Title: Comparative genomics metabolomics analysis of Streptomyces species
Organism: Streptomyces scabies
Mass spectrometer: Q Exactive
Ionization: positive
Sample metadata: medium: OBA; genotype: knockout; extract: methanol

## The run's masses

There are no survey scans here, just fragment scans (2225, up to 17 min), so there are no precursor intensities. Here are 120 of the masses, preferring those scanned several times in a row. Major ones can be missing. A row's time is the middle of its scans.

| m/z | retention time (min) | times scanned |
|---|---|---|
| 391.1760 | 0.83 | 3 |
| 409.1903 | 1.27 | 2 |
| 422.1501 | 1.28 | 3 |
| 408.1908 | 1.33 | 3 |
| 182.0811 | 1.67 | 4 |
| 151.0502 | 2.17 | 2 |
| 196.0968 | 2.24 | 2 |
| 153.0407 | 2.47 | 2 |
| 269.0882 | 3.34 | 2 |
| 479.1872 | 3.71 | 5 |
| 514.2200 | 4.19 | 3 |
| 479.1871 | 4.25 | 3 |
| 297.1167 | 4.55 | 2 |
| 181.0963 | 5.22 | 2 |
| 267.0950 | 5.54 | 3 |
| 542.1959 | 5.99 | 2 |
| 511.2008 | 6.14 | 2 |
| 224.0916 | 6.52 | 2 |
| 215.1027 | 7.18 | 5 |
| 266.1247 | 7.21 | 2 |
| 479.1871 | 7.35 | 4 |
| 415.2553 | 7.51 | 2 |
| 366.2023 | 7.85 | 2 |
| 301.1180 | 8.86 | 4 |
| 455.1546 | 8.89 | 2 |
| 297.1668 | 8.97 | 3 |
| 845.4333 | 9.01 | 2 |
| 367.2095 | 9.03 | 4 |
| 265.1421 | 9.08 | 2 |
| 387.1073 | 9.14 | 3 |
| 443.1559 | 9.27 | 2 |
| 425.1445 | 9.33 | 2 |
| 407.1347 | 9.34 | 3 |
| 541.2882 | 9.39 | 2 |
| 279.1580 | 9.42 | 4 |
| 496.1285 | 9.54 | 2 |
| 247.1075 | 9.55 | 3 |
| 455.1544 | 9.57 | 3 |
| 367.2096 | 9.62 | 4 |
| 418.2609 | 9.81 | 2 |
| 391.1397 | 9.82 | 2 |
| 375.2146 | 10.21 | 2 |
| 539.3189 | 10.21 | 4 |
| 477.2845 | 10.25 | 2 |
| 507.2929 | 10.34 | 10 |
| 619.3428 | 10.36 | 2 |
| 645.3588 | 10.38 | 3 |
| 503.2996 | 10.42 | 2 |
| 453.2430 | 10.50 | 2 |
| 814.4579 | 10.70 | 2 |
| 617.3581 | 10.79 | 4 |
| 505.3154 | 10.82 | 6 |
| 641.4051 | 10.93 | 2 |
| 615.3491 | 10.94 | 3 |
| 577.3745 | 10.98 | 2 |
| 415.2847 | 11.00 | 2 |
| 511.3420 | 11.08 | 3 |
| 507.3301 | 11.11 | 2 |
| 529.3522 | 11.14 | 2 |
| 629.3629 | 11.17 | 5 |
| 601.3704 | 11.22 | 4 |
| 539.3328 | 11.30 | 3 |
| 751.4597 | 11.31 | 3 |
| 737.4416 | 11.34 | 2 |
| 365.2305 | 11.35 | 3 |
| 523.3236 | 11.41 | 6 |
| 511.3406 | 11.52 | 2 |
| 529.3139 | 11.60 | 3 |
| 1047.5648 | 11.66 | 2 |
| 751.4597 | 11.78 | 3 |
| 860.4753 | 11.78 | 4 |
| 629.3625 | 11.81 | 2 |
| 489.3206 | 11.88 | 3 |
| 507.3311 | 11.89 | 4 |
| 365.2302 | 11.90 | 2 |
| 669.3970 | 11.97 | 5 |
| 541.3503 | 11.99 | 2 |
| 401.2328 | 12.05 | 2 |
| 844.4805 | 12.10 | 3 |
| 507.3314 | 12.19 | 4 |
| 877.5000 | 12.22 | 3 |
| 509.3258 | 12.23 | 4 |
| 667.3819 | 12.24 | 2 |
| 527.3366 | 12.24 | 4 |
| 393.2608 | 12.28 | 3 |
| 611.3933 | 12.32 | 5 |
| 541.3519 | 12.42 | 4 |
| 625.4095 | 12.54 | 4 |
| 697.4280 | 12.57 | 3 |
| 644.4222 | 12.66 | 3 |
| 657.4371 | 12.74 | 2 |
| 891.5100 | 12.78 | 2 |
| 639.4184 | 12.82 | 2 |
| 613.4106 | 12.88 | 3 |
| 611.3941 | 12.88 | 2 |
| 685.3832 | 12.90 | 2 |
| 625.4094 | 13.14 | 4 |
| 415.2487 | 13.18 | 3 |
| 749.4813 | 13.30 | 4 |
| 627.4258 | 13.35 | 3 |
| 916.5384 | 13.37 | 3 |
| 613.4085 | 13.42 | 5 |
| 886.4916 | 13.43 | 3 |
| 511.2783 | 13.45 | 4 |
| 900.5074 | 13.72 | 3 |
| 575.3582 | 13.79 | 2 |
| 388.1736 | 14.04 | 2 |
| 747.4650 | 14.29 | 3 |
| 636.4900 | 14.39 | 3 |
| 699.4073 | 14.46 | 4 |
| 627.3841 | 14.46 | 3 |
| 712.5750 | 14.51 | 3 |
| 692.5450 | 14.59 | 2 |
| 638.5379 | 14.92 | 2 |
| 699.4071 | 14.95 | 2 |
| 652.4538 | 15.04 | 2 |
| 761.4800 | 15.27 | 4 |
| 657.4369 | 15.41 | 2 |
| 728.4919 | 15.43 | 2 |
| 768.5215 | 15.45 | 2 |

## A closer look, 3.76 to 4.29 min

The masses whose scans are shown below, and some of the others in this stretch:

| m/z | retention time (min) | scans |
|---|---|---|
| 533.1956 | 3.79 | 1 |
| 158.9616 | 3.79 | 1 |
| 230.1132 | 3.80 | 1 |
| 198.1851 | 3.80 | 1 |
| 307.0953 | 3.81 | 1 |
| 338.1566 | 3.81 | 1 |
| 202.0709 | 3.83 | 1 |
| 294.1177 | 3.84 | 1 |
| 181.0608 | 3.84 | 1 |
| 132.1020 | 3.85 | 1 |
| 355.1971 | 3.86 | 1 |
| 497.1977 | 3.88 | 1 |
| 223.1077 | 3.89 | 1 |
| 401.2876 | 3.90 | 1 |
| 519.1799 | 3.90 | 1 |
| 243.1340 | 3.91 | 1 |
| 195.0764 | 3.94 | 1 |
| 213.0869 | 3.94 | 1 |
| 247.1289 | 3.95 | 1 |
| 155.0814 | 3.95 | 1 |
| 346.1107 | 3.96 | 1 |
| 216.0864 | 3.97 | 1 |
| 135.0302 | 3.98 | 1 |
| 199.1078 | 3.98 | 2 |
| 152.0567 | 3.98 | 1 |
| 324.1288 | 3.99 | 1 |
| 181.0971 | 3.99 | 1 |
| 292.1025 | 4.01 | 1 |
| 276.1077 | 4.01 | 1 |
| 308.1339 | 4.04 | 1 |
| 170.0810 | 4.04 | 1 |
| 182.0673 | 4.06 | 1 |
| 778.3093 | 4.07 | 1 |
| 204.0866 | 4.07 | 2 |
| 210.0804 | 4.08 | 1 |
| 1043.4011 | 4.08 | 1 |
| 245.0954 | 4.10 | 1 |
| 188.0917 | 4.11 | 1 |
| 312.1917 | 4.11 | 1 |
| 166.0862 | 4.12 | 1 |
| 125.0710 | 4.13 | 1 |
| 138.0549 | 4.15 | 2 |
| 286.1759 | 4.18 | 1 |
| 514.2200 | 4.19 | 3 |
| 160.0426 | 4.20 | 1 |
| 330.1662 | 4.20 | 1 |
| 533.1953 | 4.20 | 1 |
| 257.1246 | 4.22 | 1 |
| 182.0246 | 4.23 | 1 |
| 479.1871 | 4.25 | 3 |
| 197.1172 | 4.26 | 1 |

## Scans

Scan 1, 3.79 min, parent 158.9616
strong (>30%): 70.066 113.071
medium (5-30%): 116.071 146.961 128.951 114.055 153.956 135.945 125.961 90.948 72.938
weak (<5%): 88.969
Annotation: Losses from the precursor: CH2O to 128.951. Formula: undetermined. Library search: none.

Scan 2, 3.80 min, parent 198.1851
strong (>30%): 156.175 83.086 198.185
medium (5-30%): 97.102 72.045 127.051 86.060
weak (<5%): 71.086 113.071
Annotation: Losses from the precursor: C2H2O to 156.175. Peaks explained: 156.175 C10H22N+, 83.086 C6H11+. C12H24NO+; most likely C12H23NO as [M+H]+. No structure assigned.

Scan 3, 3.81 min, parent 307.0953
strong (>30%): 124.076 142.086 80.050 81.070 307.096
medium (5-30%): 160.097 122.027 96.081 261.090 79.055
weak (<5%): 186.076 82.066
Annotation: Assigned ions: 142.086 C7H12NO2+, 124.076 C7H10NO+, 80.050 C5H6N+. C11H19N2O6S+; most likely C11H18N2O6S as [M+H]+. No structure assigned.

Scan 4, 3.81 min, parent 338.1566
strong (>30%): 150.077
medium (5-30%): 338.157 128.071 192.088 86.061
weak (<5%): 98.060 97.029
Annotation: C13H20N7O4+; most likely C13H19N7O4 as [M+H]+. No structure assigned. Class: Purine nucleosides.

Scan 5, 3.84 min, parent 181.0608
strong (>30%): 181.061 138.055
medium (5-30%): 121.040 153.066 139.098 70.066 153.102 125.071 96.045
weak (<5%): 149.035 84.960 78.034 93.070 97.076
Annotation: Losses from the precursor: CO to 153.066, CH4O to 149.035, HNCO to 138.055, C2H4O2 to 121.040. C8H9N2O3+; most likely C8H8N2O3 as [M+H]+. No structure assigned.
Possible structures for C8H8N2O3 [M+H]+ (probability): Nicotinuric acid, O=C(O)CNC(=O)c1cccnc1, p=0.14 | other, p=0.86

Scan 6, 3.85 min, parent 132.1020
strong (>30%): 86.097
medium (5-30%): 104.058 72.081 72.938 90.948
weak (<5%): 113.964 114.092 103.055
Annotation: Losses from the precursor: CH2O2 to 86.097, C2H4O2 to 72.081. Tentatively Leucine, CC(C)CC(N)C(=O)O or a related isomer (C6H13NO2, [M+H]+). Class: Carboxylic acids and derivatives. This scan alone may not settle the call.

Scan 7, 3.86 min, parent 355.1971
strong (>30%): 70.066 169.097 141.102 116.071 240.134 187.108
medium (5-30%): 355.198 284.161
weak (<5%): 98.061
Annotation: Likely CC(N)C(=O)N1CCCC1C(=O)NC(C)C(=O)N1CCCC1C(=O)O or a close isomer (C16H26N4O5, [M+H]+).

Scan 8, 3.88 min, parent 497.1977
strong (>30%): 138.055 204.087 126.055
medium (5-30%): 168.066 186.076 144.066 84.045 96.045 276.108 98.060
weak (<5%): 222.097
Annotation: Marker ions: 204.087 HexNAc oxonium. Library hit: (NAG)(NAM)-None; C19H32N2O13; [M+H]+; CC(=O)NC1C(OC2C(CO)OC(O)C(NC(C)=O)C2OC(C)C(=O)O)OC(CO)C(O)C1O.

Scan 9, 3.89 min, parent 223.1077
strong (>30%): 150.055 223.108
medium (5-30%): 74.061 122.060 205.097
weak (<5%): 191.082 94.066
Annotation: C11H15N2O3+; most likely C11H14N2O3 as [M+H]+. No structure assigned.

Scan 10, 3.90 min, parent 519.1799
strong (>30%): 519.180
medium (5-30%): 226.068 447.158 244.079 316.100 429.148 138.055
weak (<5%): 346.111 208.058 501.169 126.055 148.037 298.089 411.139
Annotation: Comes out with scan 8, and together they fit one molecule, C19H32N2O13, as [M+H]+ there and [M+Na]+ here. Losses from the precursor: H2O to 501.169, C8H13NO5 to 316.100. Peaks explained: 447.158 C16H28N2NaO11+, 226.068 C8H13NNaO5+. [M+Na]+ of C19H32N2O13, probably (NAG)(NAM)-None, CC(=O)NC1C(OC2C(CO)OC(O)C(NC(C)=O)C2OC(C)C(=O)O)OC(CO)C(O)C1O. Class: Organooxygen compounds.
Possible structures for C19H32N2O13 [M+Na]+ (probability): (NAG)(NAM)-None, CC(=O)NC1C(OC2C(CO)OC(O)C(NC(C)=O)C2OC(C)C(=O)O)OC(CO)C(O)C1O, p=0.75 | CC(=O)NC(C=O)C(OC(C)C(=O)O)C(OC1OC(CO)C(O)C(O)C1NC(C)=O)C(O)CO, p=0.10 | beta-MurNAc-(1->4)-GlcpNAc, CC(=O)NC1C(O)OC(CO)C(OC2OC(CO)C(O)C(OC(C)C(=O)O)C2NC(C)=O)C1O, p=0.03 | other, p=0.12

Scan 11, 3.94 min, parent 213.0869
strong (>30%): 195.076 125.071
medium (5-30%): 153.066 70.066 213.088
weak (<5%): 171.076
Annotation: Losses from the precursor: H2O to 195.076, C2H4O2 to 153.066. Tentatively O=C(O)CC1NC(=O)C2CCCN2C1=O or a related isomer (C9H12N2O4, [M+H]+). Class: Carboxylic acids and derivatives.

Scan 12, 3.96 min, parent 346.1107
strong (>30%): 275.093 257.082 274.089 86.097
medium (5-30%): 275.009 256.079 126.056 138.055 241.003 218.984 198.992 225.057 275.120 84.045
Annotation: Assigned product ions: 274.089 C9H17NNaO7+, 256.079 C9H15NNaO6+, 126.056 C6H8NO2+, 86.097 C5H12N+. C12H21NNaO9+; most likely C12H21NO9 as [M+Na]+. No structure assigned.

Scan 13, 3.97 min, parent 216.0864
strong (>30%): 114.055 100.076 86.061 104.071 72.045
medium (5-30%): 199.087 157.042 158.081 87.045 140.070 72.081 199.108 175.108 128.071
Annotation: Losses from the precursor: C5H7NO3 to 87.045. C9H14NO5+; most likely C9H13NO5 as [M+H]+. No structure assigned.

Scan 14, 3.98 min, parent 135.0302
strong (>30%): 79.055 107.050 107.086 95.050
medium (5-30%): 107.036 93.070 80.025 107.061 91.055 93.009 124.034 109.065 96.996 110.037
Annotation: Losses from the precursor: CO to 107.036. Composition C5H3N4O+; not identified further. Another ion of the same compound would help confirm this. Some main peaks are unassigned, so the spectrum may be mixed.

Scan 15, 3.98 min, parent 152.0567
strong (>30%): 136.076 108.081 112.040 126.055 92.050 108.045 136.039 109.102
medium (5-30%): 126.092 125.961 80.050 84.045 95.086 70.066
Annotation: Composition C5H6N5O+; not identified further. This scan alone may not settle the call. Some main peaks are unassigned, so the spectrum may be mixed.

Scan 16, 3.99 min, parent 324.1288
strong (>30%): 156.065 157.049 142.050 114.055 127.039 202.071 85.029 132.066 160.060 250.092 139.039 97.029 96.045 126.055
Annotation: Elutes with scan 12, and together they fit one molecule, C12H21NO9, as [M+Na]+ there and [M+H]+ here. That would make the ion C12H22NO9+.

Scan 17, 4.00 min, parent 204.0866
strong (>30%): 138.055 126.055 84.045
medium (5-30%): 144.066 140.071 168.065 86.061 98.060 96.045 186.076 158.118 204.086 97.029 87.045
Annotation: Composition C8H14NO5+; not identified further. Class: Organooxygen compounds.

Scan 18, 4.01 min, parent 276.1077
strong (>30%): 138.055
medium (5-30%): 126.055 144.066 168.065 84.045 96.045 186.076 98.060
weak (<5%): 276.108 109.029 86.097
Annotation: Composition C11H18NO7+; not identified further. Class: Organooxygen compounds.

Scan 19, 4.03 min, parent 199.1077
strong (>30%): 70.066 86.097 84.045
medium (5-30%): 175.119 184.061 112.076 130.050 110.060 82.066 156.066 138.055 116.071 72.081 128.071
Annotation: Losses from the precursor: C5H7NO3 to 70.066. C9H15N2O3+; most likely C9H14N2O3 as [M+H]+. No structure assigned.

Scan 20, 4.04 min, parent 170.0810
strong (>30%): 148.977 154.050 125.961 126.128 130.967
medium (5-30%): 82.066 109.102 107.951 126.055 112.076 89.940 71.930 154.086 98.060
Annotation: Ion formula probably C8H12NO3+. Some main peaks are unassigned, so the spectrum may be mixed.

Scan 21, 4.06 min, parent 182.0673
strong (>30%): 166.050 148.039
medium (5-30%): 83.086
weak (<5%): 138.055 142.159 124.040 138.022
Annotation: Composition C6H8N5O2+; not identified further. This scan alone may not settle the call.

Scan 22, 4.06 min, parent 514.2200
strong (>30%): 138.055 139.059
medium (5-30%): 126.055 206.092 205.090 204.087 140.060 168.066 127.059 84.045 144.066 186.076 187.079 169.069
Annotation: Fragments with one fitting formula: 168.066 C8H10NO3+, 144.066 C6H10NO3+, 138.055 C7H8NO2+, 126.055 C6H8NO2+, 84.045 C4H6NO+. Formula: undetermined. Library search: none.

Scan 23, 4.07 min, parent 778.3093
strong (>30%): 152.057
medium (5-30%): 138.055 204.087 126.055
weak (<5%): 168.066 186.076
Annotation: Fragments with one fitting formula: 138.055 C7H8NO2+, 126.055 C6H8NO2+. Formula: undetermined. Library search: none.

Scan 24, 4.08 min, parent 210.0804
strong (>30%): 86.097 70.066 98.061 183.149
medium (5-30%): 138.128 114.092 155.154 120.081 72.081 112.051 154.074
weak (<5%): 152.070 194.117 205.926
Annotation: Peaks explained: 114.092 C6H12NO+, 98.061 C5H8NO+, 86.097 C5H12N+, 70.066 C4H8N+. Ion formula probably C7H16NO4S+.
Possible structures for C7H15NO4S [M+H]+ (probability): 3[N-Morpholino]propane sulfonic acid, O=S(=O)(O)CCCN1CCOCC1, p=0.18 | other, p=0.82

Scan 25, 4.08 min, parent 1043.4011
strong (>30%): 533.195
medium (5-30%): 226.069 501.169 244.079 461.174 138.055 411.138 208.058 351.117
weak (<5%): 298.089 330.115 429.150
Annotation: Composition C40H68N4NaO26+; not identified further. Another ion of the same compound would help confirm this. Some main peaks are unassigned, so the spectrum may be mixed.

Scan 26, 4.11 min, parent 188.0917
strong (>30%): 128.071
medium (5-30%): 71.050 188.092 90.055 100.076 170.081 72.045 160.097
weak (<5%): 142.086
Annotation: Fragment formulas: 128.071 C6H10NO2+, 71.050 C4H7O+. C8H14NO4+; most likely C8H13NO4 as [M+H]+. No structure assigned.

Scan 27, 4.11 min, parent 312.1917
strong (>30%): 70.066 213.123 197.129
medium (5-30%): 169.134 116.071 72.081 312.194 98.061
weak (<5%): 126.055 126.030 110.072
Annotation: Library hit: Val-pro-pro; C15H25N3O4; [M+H]+; C1CC(C(=O)O)N(C(=O)C2CCCN2C(=O)C(N)C(C)C)C1.

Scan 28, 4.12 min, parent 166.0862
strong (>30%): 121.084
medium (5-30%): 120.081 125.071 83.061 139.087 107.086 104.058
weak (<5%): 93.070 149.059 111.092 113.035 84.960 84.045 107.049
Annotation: Losses from the precursor: CH2O2 to 120.081. Peaks explained: 120.081 C8H10N+, 107.086 C8H11+, 93.070 C7H9+. Ion formula probably C9H12NO2+. Some main peaks are unassigned, so the spectrum may be mixed.

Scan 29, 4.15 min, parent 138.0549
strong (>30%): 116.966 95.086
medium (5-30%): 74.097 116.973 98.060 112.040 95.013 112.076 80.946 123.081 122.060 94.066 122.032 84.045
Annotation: Ion formula probably C7H8NO2+. Some main peaks are unassigned, so the spectrum may be mixed.

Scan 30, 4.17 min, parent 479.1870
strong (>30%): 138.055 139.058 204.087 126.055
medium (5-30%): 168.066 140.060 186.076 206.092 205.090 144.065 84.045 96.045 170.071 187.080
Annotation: Likely (NAG)(NAM)-None, CC(=O)NC1C(OC2C(CO)OC(O)C(NC(C)=O)C2OC(C)C(=O)O)OC(CO)C(O)C1O or a close isomer (C19H32N2O13, [M+H-H2O]+). Class: Organooxygen compounds.
Possible structures (probability): (NAG)(NAM)-None, CC(=O)NC1C(OC2C(CO)OC(O)C(NC(C)=O)C2OC(C)C(=O)O)OC(CO)C(O)C1O as [M+H-H2O]+, p=0.12 | (NAG)(anNAM)-None, CC(=O)NC1C(OC2C3COC(O3)C(NC(C)=O)C2OC(C)C(=O)O)OC(CO)C(O)C1O as [M+H]+, p=0.04 | other, p=0.84

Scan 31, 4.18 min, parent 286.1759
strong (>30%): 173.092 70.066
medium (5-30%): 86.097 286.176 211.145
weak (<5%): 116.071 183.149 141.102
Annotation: Fragments: 173.092 C7H13N2O3+, 86.097 C5H12N+, 70.066 C4H8N+. Tentatively Ile-Pro-Gly, CCC(C)C(N)C(=O)N1CCCC1C(=O)NCC(=O)O or a related isomer (C13H23N3O4, [M+H]+). Class: Carboxylic acids and derivatives.

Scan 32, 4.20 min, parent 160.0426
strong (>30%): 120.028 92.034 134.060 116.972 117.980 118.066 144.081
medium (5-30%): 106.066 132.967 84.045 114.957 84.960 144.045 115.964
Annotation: Ion formula probably C6H10NO2S+. Some main peaks are unassigned, so the spectrum may be mixed.

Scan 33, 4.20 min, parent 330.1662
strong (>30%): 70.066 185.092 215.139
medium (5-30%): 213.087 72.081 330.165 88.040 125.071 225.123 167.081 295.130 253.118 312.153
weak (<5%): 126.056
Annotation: Tentatively Asp-Pro-Val, CC(C)C(NC(=O)C1CCCN1C(=O)C(N)CC(=O)O)C(=O)O or a related isomer (C14H23N3O6, [M+H]+). Class: Carboxylic acids and derivatives.

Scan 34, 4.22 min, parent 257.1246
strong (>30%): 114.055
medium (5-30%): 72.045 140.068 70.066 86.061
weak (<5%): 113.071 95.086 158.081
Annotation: Ion formula probably C10H17N4O4+.

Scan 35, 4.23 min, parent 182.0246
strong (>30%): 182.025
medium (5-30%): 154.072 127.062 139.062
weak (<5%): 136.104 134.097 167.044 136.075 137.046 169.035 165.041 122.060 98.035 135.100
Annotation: Ion formula probably C6H9NNaO2S+. Another ion of the same compound would help confirm this.

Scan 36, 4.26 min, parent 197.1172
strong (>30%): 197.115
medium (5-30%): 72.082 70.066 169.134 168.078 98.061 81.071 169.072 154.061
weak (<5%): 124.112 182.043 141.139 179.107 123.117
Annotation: Losses from the precursor: H2O to 179.107, C2H2O3 to 123.117. Fragments with one fitting formula: 154.061 C6H8N3O2+, 124.112 C8H14N+, 123.117 C9H15+. Formula: undetermined. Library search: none.

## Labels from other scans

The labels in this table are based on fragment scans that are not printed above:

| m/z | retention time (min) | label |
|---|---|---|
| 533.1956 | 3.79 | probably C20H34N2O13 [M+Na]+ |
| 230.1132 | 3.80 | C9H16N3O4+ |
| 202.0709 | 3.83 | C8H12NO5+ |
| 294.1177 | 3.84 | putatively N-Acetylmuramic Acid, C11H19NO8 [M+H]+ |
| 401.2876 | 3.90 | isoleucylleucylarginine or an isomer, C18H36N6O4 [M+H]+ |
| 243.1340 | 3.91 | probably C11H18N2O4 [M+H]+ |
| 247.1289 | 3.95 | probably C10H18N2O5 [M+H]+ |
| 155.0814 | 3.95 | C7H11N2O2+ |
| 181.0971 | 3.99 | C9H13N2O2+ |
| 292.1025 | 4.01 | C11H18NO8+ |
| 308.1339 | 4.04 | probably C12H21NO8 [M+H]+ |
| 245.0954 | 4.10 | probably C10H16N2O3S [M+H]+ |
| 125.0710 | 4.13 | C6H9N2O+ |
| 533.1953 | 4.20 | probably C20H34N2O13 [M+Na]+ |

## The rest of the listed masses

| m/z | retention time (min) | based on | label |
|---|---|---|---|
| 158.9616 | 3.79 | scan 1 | not assigned |
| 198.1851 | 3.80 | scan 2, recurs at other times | probably C12H23NO [M+H]+ (perhaps background, or a peak's tail) |
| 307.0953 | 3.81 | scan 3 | probably C11H18N2O6S [M+H]+ |
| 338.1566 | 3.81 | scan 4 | probably C13H19N7O4 [M+H]+ |
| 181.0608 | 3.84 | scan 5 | probably C8H8N2O3 [M+H]+ |
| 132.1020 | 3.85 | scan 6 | tentatively Leucine or an isomer, C6H13NO2 [M+H]+ |
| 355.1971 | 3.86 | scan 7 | likely CC(N)C(=O)N1CCCC1C(=O)NC(C)C(=O)N1CCCC1C(=O)O or an isomer, C16H26N4O5 [M+H]+ |
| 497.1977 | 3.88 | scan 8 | putatively (NAG)(NAM)-None, C19H32N2O13 [M+H]+ |
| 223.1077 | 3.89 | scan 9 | probably C11H14N2O3 [M+H]+ |
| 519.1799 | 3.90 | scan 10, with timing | probably [M+Na]+ of the molecule that gives 497.1977 (putatively (NAG)(NAM)-None) |
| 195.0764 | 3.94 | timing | probably [M+H-H2O]+ of the molecule that gives 213.0869 (tentatively O=C(O)CC1NC(=O)C2CCCN2C1=O or an isomer) |
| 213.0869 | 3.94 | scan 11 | tentatively O=C(O)CC1NC(=O)C2CCCN2C1=O or an isomer, C9H12N2O4 [M+H]+ |
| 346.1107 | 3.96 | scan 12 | probably C12H21NO9 [M+Na]+ |
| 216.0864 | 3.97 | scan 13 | probably C9H13NO5 [M+H]+ |
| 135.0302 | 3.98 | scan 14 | probably C5H3N4O+ (the spectrum may be mixed) |
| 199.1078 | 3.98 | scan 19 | probably C9H14N2O3 [M+H]+ |
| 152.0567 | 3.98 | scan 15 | probably C5H6N5O+ (the spectrum may be mixed) |
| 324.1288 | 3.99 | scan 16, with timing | probably [M+H]+ of the molecule that gives 346.1107 (C12H21NO9) |
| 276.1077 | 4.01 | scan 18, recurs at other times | C11H18NO7+ (perhaps background, or a peak's tail) |
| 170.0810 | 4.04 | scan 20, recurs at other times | tentatively C8H12NO3+ (the spectrum may be mixed) (perhaps background, or a peak's tail) |
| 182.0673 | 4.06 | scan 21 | probably C6H8N5O2+ |
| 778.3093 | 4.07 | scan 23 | not assigned |
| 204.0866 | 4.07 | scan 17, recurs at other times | C8H14NO5+ (perhaps background, or a peak's tail) |
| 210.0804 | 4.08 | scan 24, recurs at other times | tentatively C7H16NO4S+ (perhaps background, or a peak's tail) |
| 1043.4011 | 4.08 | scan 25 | probably C40H68N4NaO26+ (the spectrum may be mixed) |
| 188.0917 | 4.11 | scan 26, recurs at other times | probably C8H13NO4 [M+H]+ (perhaps background, or a peak's tail) |
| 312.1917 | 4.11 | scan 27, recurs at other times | putatively Val-pro-pro, C15H25N3O4 [M+H]+ (perhaps background, or a peak's tail) |
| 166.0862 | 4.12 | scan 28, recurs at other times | tentatively C9H12NO2+ (the spectrum may be mixed) (perhaps background, or a peak's tail) |
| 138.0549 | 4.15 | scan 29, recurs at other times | tentatively C7H8NO2+ (the spectrum may be mixed) (perhaps background, or a peak's tail) |
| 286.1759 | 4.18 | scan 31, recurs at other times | tentatively Ile-Pro-Gly or an isomer, C13H23N3O4 [M+H]+ (perhaps background, or a peak's tail) |
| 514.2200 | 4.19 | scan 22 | not assigned |
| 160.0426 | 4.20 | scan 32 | tentatively C6H10NO2S+ (the spectrum may be mixed) |
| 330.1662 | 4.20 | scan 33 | tentatively Asp-Pro-Val or an isomer, C14H23N3O6 [M+H]+ |
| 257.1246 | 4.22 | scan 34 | tentatively C10H17N4O4+ |
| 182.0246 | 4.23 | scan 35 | tentatively C6H9NNaO2S+ |
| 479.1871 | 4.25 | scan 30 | likely (NAG)(NAM)-None or an isomer, C19H32N2O13 [M+H-H2O]+ |
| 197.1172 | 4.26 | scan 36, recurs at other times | not assigned (perhaps background, or a peak's tail) |

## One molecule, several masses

- At 3.88 min, 2 masses probably come from one molecule, putatively (NAG)(NAM)-None (C19H32N2O13): 497.1977 [M+H]+ and 519.1799 [M+Na]+.
- At 3.94 min, 2 masses probably come from one molecule, tentatively O=C(O)CC1NC(=O)C2CCCN2C1=O or an isomer (C9H12N2O4): 213.0869 [M+H]+ and 195.0764 [M+H-H2O]+.
- At 3.96 min, 2 masses probably come from one molecule, C12H21NO9: 346.1107 [M+Na]+ and 324.1288 [M+H]+.